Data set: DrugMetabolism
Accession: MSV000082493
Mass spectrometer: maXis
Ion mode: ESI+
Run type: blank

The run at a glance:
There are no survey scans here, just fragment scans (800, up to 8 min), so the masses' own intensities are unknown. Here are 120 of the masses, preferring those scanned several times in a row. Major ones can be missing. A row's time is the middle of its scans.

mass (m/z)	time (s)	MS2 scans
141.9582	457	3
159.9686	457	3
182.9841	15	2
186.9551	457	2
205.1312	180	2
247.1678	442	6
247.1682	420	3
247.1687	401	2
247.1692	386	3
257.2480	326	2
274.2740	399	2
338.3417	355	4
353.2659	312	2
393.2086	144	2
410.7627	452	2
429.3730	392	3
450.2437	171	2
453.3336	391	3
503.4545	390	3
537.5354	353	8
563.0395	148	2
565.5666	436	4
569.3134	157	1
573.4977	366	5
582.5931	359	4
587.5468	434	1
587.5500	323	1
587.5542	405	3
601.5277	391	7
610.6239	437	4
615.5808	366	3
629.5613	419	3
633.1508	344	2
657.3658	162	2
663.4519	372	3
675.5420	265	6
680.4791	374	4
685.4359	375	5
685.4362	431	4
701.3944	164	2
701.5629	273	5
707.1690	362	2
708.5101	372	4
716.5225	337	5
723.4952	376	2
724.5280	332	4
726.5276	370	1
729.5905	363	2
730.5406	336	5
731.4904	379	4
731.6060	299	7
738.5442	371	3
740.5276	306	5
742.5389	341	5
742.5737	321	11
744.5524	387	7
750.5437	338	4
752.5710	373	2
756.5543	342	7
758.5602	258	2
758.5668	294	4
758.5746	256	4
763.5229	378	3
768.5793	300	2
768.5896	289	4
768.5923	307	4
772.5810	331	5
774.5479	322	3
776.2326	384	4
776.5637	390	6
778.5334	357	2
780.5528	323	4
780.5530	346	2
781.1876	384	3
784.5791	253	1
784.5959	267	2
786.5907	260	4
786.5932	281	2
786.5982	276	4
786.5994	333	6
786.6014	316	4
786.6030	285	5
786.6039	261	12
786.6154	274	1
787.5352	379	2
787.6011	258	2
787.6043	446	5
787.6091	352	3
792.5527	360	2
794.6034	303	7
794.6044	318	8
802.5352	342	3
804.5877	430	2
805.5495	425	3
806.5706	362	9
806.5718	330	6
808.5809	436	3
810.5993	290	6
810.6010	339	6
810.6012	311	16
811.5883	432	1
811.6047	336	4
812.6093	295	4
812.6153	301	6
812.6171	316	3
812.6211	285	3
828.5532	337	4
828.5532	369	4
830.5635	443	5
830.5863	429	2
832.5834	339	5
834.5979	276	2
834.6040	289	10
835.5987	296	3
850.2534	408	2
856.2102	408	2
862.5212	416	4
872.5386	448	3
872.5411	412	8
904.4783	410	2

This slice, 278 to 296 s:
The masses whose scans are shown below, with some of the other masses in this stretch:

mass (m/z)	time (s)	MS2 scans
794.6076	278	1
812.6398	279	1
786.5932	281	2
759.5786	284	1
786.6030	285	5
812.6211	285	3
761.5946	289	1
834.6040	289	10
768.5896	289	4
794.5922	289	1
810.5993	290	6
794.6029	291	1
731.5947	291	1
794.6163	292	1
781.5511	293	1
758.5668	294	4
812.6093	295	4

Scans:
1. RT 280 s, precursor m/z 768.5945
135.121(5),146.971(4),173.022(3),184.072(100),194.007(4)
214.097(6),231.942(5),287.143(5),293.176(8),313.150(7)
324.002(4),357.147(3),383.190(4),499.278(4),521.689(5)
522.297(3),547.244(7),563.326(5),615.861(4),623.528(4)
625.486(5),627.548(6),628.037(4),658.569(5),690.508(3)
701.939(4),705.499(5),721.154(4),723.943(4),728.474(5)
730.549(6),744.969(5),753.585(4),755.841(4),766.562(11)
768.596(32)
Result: Ion C44H83NO7P+, likely [M+H]+ of C44H82NO7P; structure open. This scan alone may not settle the call. (p = 0.79).
Annotated peaks:
  287.143: C21H19O+

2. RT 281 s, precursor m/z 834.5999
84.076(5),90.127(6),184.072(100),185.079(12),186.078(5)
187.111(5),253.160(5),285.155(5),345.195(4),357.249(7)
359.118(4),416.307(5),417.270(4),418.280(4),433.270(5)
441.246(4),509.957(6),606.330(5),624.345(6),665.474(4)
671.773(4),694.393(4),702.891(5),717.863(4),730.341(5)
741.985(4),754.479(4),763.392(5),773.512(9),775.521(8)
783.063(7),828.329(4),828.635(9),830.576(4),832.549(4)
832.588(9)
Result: Probably PC 40:6, C48H84NO8P, as [M+H]+. (p = 0.75).
Annotated peaks:
  187.111: C13H15O+
  253.160: C18H21O+
  775.521: C45H76O8P+ (C3H9N lost)

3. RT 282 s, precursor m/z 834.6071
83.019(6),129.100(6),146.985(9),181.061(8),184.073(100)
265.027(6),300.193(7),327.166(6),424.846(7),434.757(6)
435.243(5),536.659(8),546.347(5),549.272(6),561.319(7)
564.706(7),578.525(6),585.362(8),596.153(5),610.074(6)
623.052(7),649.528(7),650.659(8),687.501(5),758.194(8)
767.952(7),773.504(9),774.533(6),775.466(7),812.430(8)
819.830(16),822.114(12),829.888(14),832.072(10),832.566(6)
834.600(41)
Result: Probably PC 40:6, C48H84NO8P, as [M+H]+. This scan alone may not settle the call. (p = 0.70).
Annotated peaks:
  146.985: C4H4O4P+
  181.061: C6H14O4P+
  650.659: C46H84N+
  774.533: C45H77NO7P+ (C3H8O lost)
  834.600: C48H85NO8P+ precursor

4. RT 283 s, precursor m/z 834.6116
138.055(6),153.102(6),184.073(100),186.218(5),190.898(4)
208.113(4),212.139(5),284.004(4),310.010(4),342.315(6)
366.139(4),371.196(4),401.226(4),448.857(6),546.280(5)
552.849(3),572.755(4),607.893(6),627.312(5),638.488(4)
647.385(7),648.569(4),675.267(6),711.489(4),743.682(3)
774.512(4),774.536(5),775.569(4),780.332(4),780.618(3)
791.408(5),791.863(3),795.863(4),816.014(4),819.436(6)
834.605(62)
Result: Ion formula probably C47H90KNO6P+. Another ion of the same compound would help confirm this. (p = 0.56).
Annotated peaks:
  138.055: C7H8NO2+
  342.315: C24H40N+
  834.605: C47H90KNO6P+ precursor

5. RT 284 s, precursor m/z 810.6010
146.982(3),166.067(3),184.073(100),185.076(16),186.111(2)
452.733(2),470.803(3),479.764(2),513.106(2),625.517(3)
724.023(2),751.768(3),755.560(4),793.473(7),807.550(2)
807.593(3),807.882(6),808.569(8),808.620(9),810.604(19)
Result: Probably PC 38:4, C46H84NO8P, as [M+H]+. (p = 0.75)

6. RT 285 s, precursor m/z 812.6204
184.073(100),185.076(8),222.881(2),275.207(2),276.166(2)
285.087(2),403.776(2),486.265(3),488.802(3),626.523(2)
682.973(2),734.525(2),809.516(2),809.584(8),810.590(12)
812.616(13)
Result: phosphatidylcholine; PC 38:3; C46H86NO8P; [M+H]+.

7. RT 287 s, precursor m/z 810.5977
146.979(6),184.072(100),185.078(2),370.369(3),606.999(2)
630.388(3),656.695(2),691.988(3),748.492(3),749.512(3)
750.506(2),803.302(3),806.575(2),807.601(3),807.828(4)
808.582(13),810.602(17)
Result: Ion C46H85NO8P+, likely [M+H]+ of C46H84NO8P; structure open. (p = 0.91) Likely class: Glycerophospholipids. This scan alone may not settle the call.

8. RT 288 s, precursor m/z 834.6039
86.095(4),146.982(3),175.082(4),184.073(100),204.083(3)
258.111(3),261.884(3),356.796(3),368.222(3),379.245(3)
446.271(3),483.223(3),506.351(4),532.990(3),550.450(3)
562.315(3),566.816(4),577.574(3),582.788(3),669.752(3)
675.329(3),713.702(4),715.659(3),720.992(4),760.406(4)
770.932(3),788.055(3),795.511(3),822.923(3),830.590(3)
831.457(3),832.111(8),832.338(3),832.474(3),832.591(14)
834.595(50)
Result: Comes out with scan 6, and the two masses fit one molecule, C46H86NO8P, as [M+H]+ there and [M+Na]+ here. That would make the ion C46H86NNaO8P+.
Annotated peaks:
  86.095: C5H12N+
  834.595: C46H86NNaO8P+ precursor

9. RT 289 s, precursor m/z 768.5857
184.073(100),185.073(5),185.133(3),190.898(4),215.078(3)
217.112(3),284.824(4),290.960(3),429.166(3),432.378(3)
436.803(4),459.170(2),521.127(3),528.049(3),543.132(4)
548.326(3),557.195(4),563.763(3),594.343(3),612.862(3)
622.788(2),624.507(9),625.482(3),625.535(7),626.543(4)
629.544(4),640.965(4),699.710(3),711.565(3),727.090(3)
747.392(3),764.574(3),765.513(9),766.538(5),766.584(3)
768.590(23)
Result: ether phosphatidylcholine; PC O-36:4; C44H82NO7P; [M+H]+. Only the total of carbons and double bonds is known.
Annotated peaks:
  624.507: C37H71NO4P+

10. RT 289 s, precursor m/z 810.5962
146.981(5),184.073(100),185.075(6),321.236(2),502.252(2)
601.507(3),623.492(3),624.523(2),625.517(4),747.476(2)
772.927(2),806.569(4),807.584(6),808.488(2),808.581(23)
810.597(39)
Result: Probably PC 38:4, C46H84NO8P, as [M+H]+. (p = 0.84)

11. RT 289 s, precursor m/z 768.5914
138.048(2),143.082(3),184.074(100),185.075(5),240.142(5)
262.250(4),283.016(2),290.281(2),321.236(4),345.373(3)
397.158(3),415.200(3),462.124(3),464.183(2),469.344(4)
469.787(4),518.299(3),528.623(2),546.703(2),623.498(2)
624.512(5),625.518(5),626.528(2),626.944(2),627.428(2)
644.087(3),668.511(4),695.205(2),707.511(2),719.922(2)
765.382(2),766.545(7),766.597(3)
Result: [M+H]+ of PC O-36:4, C44H82NO7P (rule-based lipid annotation).

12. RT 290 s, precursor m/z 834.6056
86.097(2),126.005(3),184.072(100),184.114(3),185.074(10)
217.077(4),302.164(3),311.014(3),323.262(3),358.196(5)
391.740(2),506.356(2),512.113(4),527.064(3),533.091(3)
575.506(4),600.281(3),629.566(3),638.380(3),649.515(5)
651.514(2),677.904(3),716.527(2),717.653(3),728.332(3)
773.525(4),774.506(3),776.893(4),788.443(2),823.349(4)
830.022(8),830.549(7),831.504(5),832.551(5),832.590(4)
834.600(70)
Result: Appears at about the same time as scan 6, and the two masses fit one molecule, C46H86NO8P, as [M+H]+ there and [M+Na]+ here. That would make the ion C46H86NNaO8P+.
Annotated peaks:
  575.506: C37H67O4+
  834.600: C46H86NNaO8P+ precursor

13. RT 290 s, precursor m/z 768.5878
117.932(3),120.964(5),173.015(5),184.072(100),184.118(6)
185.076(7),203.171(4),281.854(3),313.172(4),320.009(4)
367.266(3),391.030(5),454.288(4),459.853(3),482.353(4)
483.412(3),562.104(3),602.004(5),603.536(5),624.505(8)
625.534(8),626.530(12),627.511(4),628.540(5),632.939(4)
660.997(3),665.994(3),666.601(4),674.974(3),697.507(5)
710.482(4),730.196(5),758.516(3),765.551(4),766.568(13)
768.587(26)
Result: [M+H]+ of PC O-36:4, C44H82NO7P (rule-based lipid annotation).
Annotated peaks:
  482.353: C24H53NO6P+
  603.536: C39H71O4+
  624.505: C37H71NO4P+
  628.540: C37H75NO4P+
  697.507: C40H74O7P+ (C4H9N lost)
  768.587: C44H83NO7P+ precursor

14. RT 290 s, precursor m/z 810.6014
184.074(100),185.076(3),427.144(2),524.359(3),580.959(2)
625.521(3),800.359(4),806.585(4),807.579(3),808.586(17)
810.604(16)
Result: [M+H]+ of PC 38:4, C46H84NO8P (rule-based lipid annotation).

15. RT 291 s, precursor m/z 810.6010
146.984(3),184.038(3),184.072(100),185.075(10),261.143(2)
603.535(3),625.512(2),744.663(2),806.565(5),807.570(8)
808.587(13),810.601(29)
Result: Ion C46H85NO8P+, likely [M+H]+ of C46H84NO8P; structure open. (p = 0.95) Likely class: Glycerophospholipids.

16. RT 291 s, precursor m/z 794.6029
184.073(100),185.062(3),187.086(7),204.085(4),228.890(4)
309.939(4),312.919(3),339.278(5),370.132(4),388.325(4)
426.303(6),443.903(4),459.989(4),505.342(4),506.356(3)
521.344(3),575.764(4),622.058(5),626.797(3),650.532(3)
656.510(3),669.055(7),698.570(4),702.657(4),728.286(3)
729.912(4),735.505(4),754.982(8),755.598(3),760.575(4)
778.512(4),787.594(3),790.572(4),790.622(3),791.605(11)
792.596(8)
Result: [M+H]+ of PC O-38:5, C46H84NO7P (rule-based lipid annotation).

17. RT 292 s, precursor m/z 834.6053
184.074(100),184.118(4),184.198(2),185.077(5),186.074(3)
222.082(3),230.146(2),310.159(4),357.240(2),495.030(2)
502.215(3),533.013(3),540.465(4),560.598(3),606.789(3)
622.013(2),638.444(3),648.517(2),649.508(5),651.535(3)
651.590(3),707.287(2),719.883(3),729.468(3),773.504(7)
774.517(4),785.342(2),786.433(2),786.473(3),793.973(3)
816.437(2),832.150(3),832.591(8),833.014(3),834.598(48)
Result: Elutes with scan 6, and together they fit one molecule, C46H86NO8P, as [M+H]+ there and [M+Na]+ here. That would make the ion C46H86NNaO8P+.

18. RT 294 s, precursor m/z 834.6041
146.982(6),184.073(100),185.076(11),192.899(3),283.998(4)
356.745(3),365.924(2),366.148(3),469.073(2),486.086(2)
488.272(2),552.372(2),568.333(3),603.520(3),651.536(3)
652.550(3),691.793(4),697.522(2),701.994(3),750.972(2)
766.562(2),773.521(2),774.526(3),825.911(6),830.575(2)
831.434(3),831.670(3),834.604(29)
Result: Appears at about the same time as scan 6, and together they fit one molecule, C46H86NO8P, as [M+H]+ there and [M+Na]+ here. Without that clue: Ion C48H85NO8P+, likely [M+H]+ of C48H84NO8P; structure open. (p = 0.86) Likely class: Glycerophospholipids. This scan alone may not settle the call.

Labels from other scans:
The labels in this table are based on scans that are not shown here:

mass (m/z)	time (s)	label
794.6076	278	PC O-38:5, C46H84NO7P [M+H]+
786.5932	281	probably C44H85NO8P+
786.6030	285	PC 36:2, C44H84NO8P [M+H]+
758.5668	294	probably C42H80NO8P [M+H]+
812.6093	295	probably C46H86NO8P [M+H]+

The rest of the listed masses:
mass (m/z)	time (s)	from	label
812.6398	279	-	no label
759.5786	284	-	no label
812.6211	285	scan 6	PC 38:3, C46H86NO8P [M+H]+
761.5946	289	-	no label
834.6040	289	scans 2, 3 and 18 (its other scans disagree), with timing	likely PC 40:6, C48H84NO8P [M+H]+, though it may just be [M+Na]+ of the molecule that gives 812.6211 (PC 38:3)
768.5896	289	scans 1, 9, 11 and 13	PC O-36:4, C44H82NO7P [M+H]+
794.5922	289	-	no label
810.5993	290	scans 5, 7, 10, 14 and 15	likely PC 38:4, C46H84NO8P [M+H]+
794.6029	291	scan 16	PC O-38:5, C46H84NO7P [M+H]+
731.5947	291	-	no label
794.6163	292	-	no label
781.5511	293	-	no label